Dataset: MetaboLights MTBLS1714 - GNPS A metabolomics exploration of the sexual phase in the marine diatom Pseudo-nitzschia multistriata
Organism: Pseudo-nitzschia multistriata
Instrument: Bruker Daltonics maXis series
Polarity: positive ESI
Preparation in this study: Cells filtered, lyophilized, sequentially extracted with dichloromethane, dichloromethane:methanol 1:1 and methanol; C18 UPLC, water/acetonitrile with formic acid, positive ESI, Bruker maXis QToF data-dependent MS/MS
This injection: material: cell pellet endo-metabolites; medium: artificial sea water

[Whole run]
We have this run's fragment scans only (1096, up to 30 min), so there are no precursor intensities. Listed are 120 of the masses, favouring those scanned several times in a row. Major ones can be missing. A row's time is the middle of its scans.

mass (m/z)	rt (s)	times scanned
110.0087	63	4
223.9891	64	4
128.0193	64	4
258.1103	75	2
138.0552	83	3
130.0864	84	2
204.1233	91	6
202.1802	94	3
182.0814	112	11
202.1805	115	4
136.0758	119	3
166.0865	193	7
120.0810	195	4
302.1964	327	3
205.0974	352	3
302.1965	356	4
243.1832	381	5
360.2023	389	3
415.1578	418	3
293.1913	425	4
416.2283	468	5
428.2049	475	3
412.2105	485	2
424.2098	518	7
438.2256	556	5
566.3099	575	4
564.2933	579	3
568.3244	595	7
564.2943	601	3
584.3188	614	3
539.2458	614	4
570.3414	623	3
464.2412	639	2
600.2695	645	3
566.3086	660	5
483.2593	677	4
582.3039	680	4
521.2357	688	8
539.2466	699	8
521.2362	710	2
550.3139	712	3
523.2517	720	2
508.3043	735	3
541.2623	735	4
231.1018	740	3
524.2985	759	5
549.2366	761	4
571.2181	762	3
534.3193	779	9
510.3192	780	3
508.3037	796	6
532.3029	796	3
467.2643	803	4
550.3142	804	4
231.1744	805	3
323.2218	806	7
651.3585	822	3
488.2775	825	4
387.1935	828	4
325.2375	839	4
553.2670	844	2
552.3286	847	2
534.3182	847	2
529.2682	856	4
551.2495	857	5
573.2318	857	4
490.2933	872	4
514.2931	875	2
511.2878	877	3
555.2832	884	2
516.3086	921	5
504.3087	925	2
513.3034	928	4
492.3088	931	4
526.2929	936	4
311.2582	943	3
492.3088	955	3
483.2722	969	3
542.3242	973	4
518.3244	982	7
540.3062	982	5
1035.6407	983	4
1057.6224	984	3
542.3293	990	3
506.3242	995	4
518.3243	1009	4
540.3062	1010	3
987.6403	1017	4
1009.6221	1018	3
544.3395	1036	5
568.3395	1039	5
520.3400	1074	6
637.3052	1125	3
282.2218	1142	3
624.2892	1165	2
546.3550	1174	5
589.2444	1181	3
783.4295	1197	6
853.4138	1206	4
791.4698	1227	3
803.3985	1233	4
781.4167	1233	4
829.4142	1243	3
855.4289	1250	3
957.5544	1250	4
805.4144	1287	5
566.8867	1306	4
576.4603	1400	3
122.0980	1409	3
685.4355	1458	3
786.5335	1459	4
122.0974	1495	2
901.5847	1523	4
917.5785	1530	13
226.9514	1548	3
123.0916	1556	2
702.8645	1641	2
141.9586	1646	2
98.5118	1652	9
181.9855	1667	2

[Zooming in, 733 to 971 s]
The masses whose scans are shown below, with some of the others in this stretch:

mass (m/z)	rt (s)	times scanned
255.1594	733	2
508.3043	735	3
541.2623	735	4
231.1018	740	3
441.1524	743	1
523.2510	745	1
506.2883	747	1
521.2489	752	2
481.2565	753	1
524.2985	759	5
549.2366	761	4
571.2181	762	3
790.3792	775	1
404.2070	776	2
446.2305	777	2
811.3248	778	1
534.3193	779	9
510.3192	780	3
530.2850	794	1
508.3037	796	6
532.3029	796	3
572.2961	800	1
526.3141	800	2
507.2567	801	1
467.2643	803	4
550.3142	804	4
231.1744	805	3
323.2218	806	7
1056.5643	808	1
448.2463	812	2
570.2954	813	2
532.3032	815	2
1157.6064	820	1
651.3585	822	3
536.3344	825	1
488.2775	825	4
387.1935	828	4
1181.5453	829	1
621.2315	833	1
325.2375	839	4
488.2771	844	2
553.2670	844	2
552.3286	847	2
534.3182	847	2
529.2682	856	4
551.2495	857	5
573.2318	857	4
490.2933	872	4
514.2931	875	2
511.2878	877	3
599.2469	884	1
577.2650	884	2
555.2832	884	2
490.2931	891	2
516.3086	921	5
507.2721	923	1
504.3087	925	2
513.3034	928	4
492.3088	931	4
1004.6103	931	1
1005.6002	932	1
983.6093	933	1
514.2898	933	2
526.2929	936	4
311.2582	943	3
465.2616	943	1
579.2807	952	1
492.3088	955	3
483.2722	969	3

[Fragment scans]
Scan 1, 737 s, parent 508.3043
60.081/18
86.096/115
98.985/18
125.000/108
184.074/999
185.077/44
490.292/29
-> A weak lead: PC 16:1, C24H46NO8P, [M+H]+. Estimated probability 0.83.
Peak formulas, by exact mass:
- 184.074 C5H15NO4P+
- 125.000 C2H6O4P+
- 86.096 C5H12N+

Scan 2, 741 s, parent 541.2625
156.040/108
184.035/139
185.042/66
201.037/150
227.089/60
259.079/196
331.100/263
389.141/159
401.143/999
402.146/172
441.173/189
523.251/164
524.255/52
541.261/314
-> Likely formula C25H42O11 ([M+Na]+, ion C25H42NaO11+). Estimated probability 0.83.
Peak formulas, by exact mass:
- 541.261 C25H42NaO11+ precursor
- 523.251 C25H40NaO10+ loss of H2O
- 441.173 C19H30NaO10+ loss of C6H12O
- 401.143 C16H26NaO10+ loss of C9H16O
- 389.141 C15H26NaO10+ loss of C10H16O
- 331.100 C12H20NaO9+
- 259.079 C9H16NaO7+
- 227.089 C9H16NaO5+
- 201.037 C6H10NaO6+
- 185.042 C6H10NaO5+

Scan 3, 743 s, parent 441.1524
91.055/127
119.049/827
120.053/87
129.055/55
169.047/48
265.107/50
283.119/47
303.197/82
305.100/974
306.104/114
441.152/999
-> Likely formula C22H26O8 ([M+Na]+, ion C22H26NaO8+). Estimated probability 0.95. Class: Benzene and substituted derivatives.
Peak formulas, by exact mass:
- 441.152 C22H26NaO8+ precursor
- 305.100 C14H18NaO6+ loss of C8H8O2
- 265.107 C14H17O5+ loss of C8H9NaO3
- 169.047 C6H10NaO4+
- 129.055 C6H9O3+
- 119.049 C8H7O+
- 91.055 C7H7+

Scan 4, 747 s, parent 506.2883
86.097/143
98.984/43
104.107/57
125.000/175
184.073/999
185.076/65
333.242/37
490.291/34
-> A weak lead: PC 16:1;O, C24H46NO9P, [M+H-H2O]+. Estimated probability 0.78.
Peak formulas, by exact mass:
- 184.073 C5H15NO4P+
- 125.000 C2H6O4P+
- 104.107 C5H14NO+
- 98.984 H4O4P+
- 86.097 C5H12N+

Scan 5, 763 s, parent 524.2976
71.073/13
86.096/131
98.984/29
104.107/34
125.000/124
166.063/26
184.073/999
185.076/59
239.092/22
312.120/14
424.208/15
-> A weak lead: PC 16:1;O, C24H46NO9P, [M+H]+. Estimated probability 0.68.
Peak formulas, by exact mass:
- 184.073 C5H15NO4P+
- 125.000 C2H6O4P+
- 86.096 C5H12N+

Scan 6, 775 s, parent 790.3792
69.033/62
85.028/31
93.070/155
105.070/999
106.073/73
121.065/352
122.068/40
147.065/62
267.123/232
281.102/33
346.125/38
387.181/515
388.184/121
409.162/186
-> Likely formula C22H26O6 ([2M+NH4]+, ion C44H56NO12+). This ion alone may not settle the call. Estimated probability 0.74.
Peak formulas, by exact mass:
- 387.181 C22H27O6+
- 267.123 C14H19O5+
- 147.065 C6H11O4+
- 121.065 C8H9O+
- 105.070 C8H9+
- 93.070 C7H9+
- 69.033 C4H5O+

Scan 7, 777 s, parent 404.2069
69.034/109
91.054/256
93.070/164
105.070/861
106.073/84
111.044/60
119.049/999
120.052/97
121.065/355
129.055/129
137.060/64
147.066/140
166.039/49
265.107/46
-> Likely formula C22H26O6 ([M+NH4]+, ion C22H30NO6+). Estimated probability 0.96.
Peak formulas, by exact mass:
- 265.107 C14H17O5+ loss of C8H13NO
- 147.066 C6H11O4+
- 137.060 C8H9O2+
- 129.055 C6H9O3+
- 121.065 C8H9O+
- 119.049 C8H7O+
- 111.044 C6H7O2+
- 105.070 C8H9+
- 93.070 C7H9+
- 91.054 C7H7+
- 69.034 C4H5O+
Structure candidates for C22H26O6 [M+NH4]+, most likely first:
- Cc1ccc(C2OC3COC(c4ccc(C)cc4)OC3C(C(O)CO)O2)cc1: 0.32
- Cc1ccccc1C1OC2COC(c3ccccc3C)OC2C(C(O)CO)O1: 0.09
- Cc1ccccc1C1(C)OC2COC(c3ccccc3)OC2C(C(O)CO)O1: 0.07
- Cc1ccc(C2OCC(C(O)C(O)C3COC(c4ccc(C)cc4)O3)O2)cc1: 0.04
- Cc1ccc(C2OCC(C3OC(c4ccc(C)cc4)OC3C(O)CO)O2)cc1: 0.04
- other: 0.44

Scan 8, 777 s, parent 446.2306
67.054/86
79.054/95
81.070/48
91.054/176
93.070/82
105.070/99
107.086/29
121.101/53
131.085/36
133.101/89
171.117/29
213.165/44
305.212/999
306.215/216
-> LPE 16:4, C21H36NO7P, [M+H]+; lysophosphatidylethanolamine by its class-specific fragments. The chain is known only by its carbons and double bonds.
Peak formulas, by exact mass:
- 305.212 C19H29O3+ loss of C2H8NO4P
- 213.165 C16H21+
- 133.101 C10H13+
- 121.101 C9H13+
- 105.070 C8H9+
- 93.070 C7H9+
- 91.054 C7H7+
- 81.070 C6H9+
- 79.054 C6H7+
- 67.054 C5H7+

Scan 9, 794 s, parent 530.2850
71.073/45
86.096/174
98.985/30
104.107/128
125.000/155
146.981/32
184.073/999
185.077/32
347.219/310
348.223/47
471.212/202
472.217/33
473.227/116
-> Ion formula probably C24H46NNaO8P+. Estimated probability 0.89. Class: Glycerophospholipids. This ion alone may not settle the call.
Peak formulas, by exact mass:
- 473.227 C21H39NaO8P+ loss of C3H7N
- 471.212 C21H37NaO8P+ loss of C3H9N
- 347.219 C19H32NaO4+ loss of C5H14NO4P
- 104.107 C5H14NO+
- 86.096 C5H12N+

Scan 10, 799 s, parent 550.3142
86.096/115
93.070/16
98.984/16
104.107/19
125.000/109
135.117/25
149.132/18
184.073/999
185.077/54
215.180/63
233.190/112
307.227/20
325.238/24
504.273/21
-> A weak lead: LPC 18:3;O2, C26H48NO9P, [M+H]+. Estimated probability 0.81.
Peak formulas, by exact mass:
- 233.190 C16H25O+
- 215.180 C16H23+
- 184.073 C5H15NO4P+
- 125.000 C2H6O4P+
- 86.096 C5H12N+

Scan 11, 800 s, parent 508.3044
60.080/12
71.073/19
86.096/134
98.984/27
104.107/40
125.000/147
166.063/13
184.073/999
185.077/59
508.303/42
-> Ion formula C24H47NO8P+; adduct and structure open. Estimated probability 0.94. Class: Glycerophospholipids.
Peak formulas, by exact mass:
- 508.303 C24H47NO8P+ precursor
- 184.073 C5H15NO4P+
- 125.000 C2H6O4P+
- 104.107 C5H14NO+
- 86.096 C5H12N+

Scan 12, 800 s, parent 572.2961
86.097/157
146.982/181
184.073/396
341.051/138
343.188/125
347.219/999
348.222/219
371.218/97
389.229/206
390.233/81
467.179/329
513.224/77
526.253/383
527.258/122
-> Comes out with scan 10, and the two masses fit one molecule, C26H48NO9P, as [M+H]+ there and [M+Na]+ here. That would make the ion C26H48NNaO9P+.
Peak formulas, by exact mass:
- 526.253 C24H42NNaO8P+ loss of C2H6O
- 513.224 C23H39NaO9P+ loss of C3H9N
- 347.219 C19H32NaO4+
- 146.982 C2H5NaO4P+
- 86.097 C5H12N+

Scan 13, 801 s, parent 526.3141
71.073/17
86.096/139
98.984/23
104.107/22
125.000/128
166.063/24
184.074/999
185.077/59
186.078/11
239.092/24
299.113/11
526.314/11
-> A weak lead: PC 16:0;O, C24H48NO9P, [M+H]+. Estimated probability 0.97.
Peak formulas, by exact mass:
- 526.314 C24H49NO9P+ precursor
- 184.074 C5H15NO4P+
- 125.000 C2H6O4P+
- 86.096 C5H12N+

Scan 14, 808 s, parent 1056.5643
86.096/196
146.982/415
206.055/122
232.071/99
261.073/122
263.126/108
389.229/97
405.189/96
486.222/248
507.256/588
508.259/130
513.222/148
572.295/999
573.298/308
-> Low-mass fragments fit 86.096 C5H12N+. No confident formula. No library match.

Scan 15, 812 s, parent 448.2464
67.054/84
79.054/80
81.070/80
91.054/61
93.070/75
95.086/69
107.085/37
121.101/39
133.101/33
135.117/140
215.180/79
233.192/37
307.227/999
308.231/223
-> lysophosphatidylethanolamine; LPE 16:3; C21H38NO7P; [M+H]+. Double-bond position and branching are not determined.
Peak formulas, by exact mass:
- 307.227 C19H31O3+ loss of C2H8NO4P
- 215.180 C16H23+
- 135.117 C10H15+
- 95.086 C7H11+
- 93.070 C7H9+
- 91.054 C7H7+
- 81.070 C6H9+
- 79.054 C6H7+
- 67.054 C5H7+

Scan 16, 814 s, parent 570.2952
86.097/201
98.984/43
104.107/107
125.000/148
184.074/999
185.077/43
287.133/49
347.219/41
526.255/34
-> Low-mass fragments fit 104.107 C5H14NO+, 86.097 C5H12N+. No confident formula. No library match.

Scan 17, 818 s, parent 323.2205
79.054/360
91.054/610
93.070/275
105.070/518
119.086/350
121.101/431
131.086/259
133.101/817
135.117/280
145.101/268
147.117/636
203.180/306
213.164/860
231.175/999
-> Ion formula C19H31O4+; adduct and structure open. Estimated probability 1.00.
Peak formulas, by exact mass:
- 231.175 C16H23O+ loss of C3H8O3
- 213.164 C16H21+
- 203.180 C15H23+ loss of C4H8O4
- 147.117 C11H15+ loss of C8H16O4
- 145.101 C11H13+ loss of C8H18O4
- 135.117 C10H15+ loss of C9H16O4
- 133.101 C10H13+ loss of C9H18O4
- 131.086 C10H11+ loss of C9H20O4
- 121.101 C9H13+
- 119.086 C9H11+
- 105.070 C8H9+
- 93.070 C7H9+
- 91.054 C7H7+
- 79.054 C6H7+

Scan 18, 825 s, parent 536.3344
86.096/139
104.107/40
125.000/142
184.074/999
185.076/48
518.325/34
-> A weak lead: LPC 18:2;O, C26H50NO8P, [M+H]+. Estimated probability 0.92.
Peak formulas, by exact mass:
- 184.074 C5H15NO4P+
- 125.000 C2H6O4P+
- 104.107 C5H14NO+
- 86.096 C5H12N+

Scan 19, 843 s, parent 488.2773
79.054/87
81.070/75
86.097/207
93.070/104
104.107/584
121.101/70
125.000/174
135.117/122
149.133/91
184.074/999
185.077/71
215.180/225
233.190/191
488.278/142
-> Fragments are those of a lysophosphatidylcholine. Mass fits LPC 16:4, C24H42NO7P, as [M+H]+.
Peak formulas, by exact mass:
- 488.278 C24H43NO7P+ precursor
- 233.190 C16H25O+
- 215.180 C16H23+
- 184.074 C5H15NO4P+
- 149.133 C11H17+
- 135.117 C10H15+
- 125.000 C2H6O4P+
- 121.101 C9H13+
- 104.107 C5H14NO+
- 93.070 C7H9+
- 86.097 C5H12N+
- 81.070 C6H9+
- 79.054 C6H7+

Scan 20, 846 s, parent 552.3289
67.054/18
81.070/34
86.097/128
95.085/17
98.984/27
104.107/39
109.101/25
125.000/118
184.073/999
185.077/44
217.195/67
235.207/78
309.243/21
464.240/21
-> A weak lead: PC 18:1;O, C26H50NO9P, [M+H]+. Estimated probability 0.72.
Peak formulas, by exact mass:
- 235.207 C16H27O+
- 217.195 C16H25+
- 184.073 C5H15NO4P+
- 125.000 C2H6O4P+
- 86.097 C5H12N+

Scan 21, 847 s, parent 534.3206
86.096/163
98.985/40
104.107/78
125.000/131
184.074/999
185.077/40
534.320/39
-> Likely the lipid PC 18:2 (C26H48NO8P, [M+H]+). Estimated probability 0.72.
Peak formulas, by exact mass:
- 534.320 C26H49NO8P+ precursor
- 184.074 C5H15NO4P+
- 125.000 C2H6O4P+
- 104.107 C5H14NO+
- 86.096 C5H12N+

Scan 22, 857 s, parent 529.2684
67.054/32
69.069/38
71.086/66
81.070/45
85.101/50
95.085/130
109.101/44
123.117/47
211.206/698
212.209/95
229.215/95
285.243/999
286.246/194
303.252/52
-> A weak lead: SQMG 14:0, C23H44O11S, [M+H]+. Estimated probability 0.66.
Peak formulas, by exact mass:
- 303.252 C17H35O4+
- 285.243 C17H33O3+
- 211.206 C14H27O+
- 123.117 C9H15+
- 109.101 C8H13+
- 95.085 C7H11+
- 85.101 C6H13+
- 81.070 C6H9+
- 71.086 C5H11+

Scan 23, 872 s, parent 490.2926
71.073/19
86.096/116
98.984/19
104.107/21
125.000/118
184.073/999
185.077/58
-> [M+H]+ of LPC 16:3, C24H44NO7P (rule-based lipid annotation).
Peak formulas, by exact mass:
- 184.073 C5H15NO4P+
- 125.000 C2H6O4P+
- 86.096 C5H12N+

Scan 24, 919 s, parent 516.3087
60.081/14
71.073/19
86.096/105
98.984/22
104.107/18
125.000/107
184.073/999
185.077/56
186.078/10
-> Lipid LPC 18:4 (C26H46NO7P, [M+H]+); chains and positions are not fixed. Estimated probability 0.94.
Peak formulas, by exact mass:
- 184.073 C5H15NO4P+
- 125.000 C2H6O4P+
- 86.096 C5H12N+

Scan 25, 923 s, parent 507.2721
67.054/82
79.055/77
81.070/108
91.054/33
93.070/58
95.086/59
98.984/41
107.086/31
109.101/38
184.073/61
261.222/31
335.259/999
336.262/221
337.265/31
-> A weak lead: LPG 18:3, C24H43O9P, [M+H]+. Estimated probability 0.62.
Peak formulas, by exact mass:
- 335.259 C21H35O3+ loss of C3H9O6P
- 98.984 H4O4P+
- 95.086 C7H11+
- 93.070 C7H9+
- 81.070 C6H9+
- 79.055 C6H7+
- 67.054 C5H7+

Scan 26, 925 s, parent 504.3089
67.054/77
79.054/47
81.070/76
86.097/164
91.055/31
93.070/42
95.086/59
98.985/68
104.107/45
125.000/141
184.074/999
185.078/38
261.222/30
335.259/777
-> LPC 17:3, C25H46NO7P, [M+H]+; lysophosphatidylcholine by its class-specific fragments. Double-bond position and branching are not determined.
Peak formulas, by exact mass:
- 335.259 C21H35O3+ loss of C4H12NO4P
- 184.074 C5H15NO4P+
- 125.000 C2H6O4P+
- 104.107 C5H14NO+
- 98.985 H4O4P+
- 95.086 C7H11+
- 93.070 C7H9+
- 86.097 C5H12N+
- 81.070 C6H9+
- 79.054 C6H7+
- 67.054 C5H7+

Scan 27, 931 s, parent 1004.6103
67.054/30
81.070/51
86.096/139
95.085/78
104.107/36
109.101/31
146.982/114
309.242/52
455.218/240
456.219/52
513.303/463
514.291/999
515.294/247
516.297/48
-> Low-mass fragments fit 95.085 C7H11+, 86.096 C5H12N+, 81.070 C6H9+. No confident formula. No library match.

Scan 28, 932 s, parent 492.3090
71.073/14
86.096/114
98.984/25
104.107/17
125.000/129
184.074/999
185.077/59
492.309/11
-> Ion formula C24H47NO7P+; adduct and structure open. Estimated probability 0.99. Class: Glycerophospholipids.
Peak formulas, by exact mass:
- 492.309 C24H47NO7P+ precursor
- 184.074 C5H15NO4P+
- 125.000 C2H6O4P+
- 86.096 C5H12N+

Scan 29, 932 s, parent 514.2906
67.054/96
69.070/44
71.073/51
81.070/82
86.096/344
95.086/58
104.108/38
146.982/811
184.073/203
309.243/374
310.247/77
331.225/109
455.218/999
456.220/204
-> Ion formula C24H46NNaO7P+; adduct and structure open. Estimated probability 0.95.
Peak formulas, by exact mass:
- 455.218 C21H37NaO7P+ loss of C3H9N
- 331.225 C19H32NaO3+ loss of C5H14NO4P
- 309.243 C19H33O3+
- 146.982 C2H5NaO4P+
- 95.086 C7H11+
- 86.096 C5H12N+
- 81.070 C6H9+
- 69.070 C5H9+
- 67.054 C5H7+

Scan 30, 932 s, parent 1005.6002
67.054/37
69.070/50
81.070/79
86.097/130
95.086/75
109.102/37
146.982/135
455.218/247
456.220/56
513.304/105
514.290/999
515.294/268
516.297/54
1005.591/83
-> Low-mass fragments fit 95.086 C7H11+, 86.097 C5H12N+, 81.070 C6H9+. No confident formula. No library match.

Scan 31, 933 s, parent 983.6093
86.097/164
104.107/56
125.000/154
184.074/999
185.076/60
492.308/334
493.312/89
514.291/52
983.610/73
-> Likely the lipid LPC 16:2 (C24H46NO7P, [2M+H]+). This ion alone may not settle the call. Estimated probability 0.79.
Peak formulas, by exact mass:
- 983.610 C48H93N2O14P2+ precursor
- 492.308 C24H47NO7P+
- 184.074 C5H15NO4P+
- 125.000 C2H6O4P+
- 104.107 C5H14NO+
- 86.097 C5H12N+

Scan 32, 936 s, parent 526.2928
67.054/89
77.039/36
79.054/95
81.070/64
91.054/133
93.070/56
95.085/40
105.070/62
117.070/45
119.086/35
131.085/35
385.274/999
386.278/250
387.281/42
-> Level 3: LPE 22:6 | C27H44NO7P | [M+H]+.
Peak formulas, by exact mass:
- 385.274 C25H37O3+ loss of C2H8NO4P
- 117.070 C9H9+
- 105.070 C8H9+
- 93.070 C7H9+
- 91.054 C7H7+
- 81.070 C6H9+
- 79.054 C6H7+
- 67.054 C5H7+

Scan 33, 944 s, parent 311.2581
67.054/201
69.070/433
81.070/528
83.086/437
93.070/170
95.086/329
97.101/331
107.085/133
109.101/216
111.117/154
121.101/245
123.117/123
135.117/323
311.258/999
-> Ion formula C19H35O3+; adduct and structure open. Estimated probability 1.00. Class: Glycerolipids.
Peak formulas, by exact mass:
- 311.258 C19H35O3+ precursor
- 135.117 C10H15+ loss of C9H20O3
- 123.117 C9H15+ loss of C10H20O3
- 121.101 C9H13+ loss of C10H22O3
- 111.117 C8H15+
- 109.101 C8H13+
- 107.085 C8H11+
- 97.101 C7H13+
- 95.086 C7H11+
- 93.070 C7H9+
- 83.086 C6H11+
- 81.070 C6H9+
- 69.070 C5H9+
- 67.054 C5H7+

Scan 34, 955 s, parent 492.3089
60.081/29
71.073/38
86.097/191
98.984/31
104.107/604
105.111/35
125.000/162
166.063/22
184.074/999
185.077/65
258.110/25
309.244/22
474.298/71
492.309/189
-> LPC 16:2, C24H46NO7P, [M+H]+; lysophosphatidylcholine by its class-specific fragments. The chain is known only by its carbons and double bonds.
Peak formulas, by exact mass:
- 492.309 C24H47NO7P+ precursor
- 474.298 C24H45NO6P+ loss of H2O
- 184.074 C5H15NO4P+
- 125.000 C2H6O4P+
- 104.107 C5H14NO+
- 86.097 C5H12N+

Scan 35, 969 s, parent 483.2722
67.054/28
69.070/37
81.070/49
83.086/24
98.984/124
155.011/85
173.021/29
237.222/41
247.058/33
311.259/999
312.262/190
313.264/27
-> A weak lead: LPG 16:1, C22H43O9P, [M+H]+. Estimated probability 0.53.
Peak formulas, by exact mass:
- 311.259 C19H35O3+ loss of C3H9O6P
- 237.222 C16H29O+
- 155.011 C3H8O5P+
- 98.984 H4O4P+
- 81.070 C6H9+

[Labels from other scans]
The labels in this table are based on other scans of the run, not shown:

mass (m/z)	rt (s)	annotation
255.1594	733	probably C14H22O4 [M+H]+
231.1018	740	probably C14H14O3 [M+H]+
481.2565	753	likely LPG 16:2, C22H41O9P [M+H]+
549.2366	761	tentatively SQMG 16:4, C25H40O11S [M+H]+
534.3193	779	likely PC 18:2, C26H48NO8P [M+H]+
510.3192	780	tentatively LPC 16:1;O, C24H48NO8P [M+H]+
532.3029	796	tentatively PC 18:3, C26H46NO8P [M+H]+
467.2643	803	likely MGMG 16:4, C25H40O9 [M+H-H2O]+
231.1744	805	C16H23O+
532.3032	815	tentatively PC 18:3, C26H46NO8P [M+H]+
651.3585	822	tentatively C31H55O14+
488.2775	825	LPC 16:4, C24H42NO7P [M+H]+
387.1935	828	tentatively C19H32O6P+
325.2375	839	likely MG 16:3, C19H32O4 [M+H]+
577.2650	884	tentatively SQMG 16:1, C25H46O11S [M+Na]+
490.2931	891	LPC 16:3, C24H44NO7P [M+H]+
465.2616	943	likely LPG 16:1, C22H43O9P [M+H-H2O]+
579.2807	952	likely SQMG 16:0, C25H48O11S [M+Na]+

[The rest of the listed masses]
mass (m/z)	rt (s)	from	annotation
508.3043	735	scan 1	tentatively PC 16:1, C24H46NO8P [M+H]+
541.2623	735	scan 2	probably C25H42O11 [M+Na]+
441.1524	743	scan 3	probably C22H26O8 [M+Na]+
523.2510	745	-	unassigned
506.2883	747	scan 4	tentatively PC 16:1;O, C24H46NO9P [M+H-H2O]+
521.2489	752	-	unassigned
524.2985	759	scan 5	tentatively PC 16:1;O, C24H46NO9P [M+H]+
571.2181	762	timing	probably [M+Na]+ of the molecule that gives 549.2366 (tentatively SQMG 16:4)
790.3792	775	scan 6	probably C22H26O6 [2M+NH4]+
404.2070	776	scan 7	probably C22H26O6 [M+NH4]+
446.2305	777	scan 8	LPE 16:4, C21H36NO7P [M+H]+
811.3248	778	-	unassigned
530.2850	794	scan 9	tentatively C24H46NNaO8P+
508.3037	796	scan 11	C24H47NO8P+
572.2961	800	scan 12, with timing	probably [M+Na]+ of the molecule that gives 550.3142 (tentatively LPC 18:3;O2)
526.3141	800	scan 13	tentatively PC 16:0;O, C24H48NO9P [M+H]+
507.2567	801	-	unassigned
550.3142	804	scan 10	tentatively LPC 18:3;O2, C26H48NO9P [M+H]+
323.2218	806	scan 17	C19H31O4+
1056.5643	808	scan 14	unassigned
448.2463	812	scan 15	LPE 16:3, C21H38NO7P [M+H]+
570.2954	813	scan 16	unassigned
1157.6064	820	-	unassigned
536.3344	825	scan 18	tentatively LPC 18:2;O, C26H50NO8P [M+H]+
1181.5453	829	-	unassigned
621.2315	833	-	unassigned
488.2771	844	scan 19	LPC 16:4, C24H42NO7P [M+H]+
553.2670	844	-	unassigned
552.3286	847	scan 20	tentatively PC 18:1;O, C26H50NO9P [M+H]+
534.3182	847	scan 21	likely PC 18:2, C26H48NO8P [M+H]+
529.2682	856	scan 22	tentatively SQMG 14:0, C23H44O11S [M+H]+
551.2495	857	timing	probably [M+Na]+ of the molecule that gives 529.2682 (tentatively SQMG 14:0)
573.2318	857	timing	probably [M+2Na-H]+ of the molecule that gives 529.2682 (tentatively SQMG 14:0)
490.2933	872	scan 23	LPC 16:3, C24H44NO7P [M+H]+
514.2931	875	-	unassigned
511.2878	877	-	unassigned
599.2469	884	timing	probably [M+2Na-H]+ of the molecule that gives 577.2650 (tentatively SQMG 16:1)
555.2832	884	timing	probably [M+H]+ of the molecule that gives 577.2650 (tentatively SQMG 16:1)
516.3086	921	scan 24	LPC 18:4, C26H46NO7P [M+H]+
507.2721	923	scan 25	tentatively LPG 18:3, C24H43O9P [M+H]+
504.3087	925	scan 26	LPC 17:3, C25H46NO7P [M+H]+
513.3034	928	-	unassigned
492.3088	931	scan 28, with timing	probably [M+H]+ of the molecule that gives 983.6093 (likely LPC 16:2)
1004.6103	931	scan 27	unassigned
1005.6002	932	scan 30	unassigned
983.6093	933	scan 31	likely LPC 16:2, C24H46NO7P [2M+H]+
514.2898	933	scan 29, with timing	probably [M+Na]+ of the molecule that gives 983.6093 (likely LPC 16:2)
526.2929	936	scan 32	LPE 22:6, C27H44NO7P [M+H]+
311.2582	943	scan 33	C19H35O3+
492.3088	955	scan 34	LPC 16:2, C24H46NO7P [M+H]+
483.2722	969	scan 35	tentatively LPG 16:1, C22H43O9P [M+H]+

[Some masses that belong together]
- At 761 s, 2 masses probably come from one molecule, tentatively SQMG 16:4 (C25H40O11S): 549.2366 [M+H]+ and 571.2181 [M+Na]+.
- At 804 s, 2 masses probably come from one molecule, tentatively LPC 18:3;O2 (C26H48NO9P): 550.3142 [M+H]+ and 572.2961 [M+Na]+.
- At 856 s, 3 masses probably come from one molecule, tentatively SQMG 14:0 (C23H44O11S): 529.2682 [M+H]+, 551.2495 [M+Na]+ and 573.2318 [M+2Na-H]+.
- At 884 s, 3 masses probably come from one molecule, tentatively SQMG 16:1 (C25H46O11S): 577.2650 [M+Na]+, 555.2832 [M+H]+ and 599.2469 [M+2Na-H]+.
- At 933 s, 3 masses probably come from one molecule, likely LPC 16:2 (C24H46NO7P): 983.6093 [2M+H]+, 492.3088 [M+H]+ and 514.2898 [M+Na]+.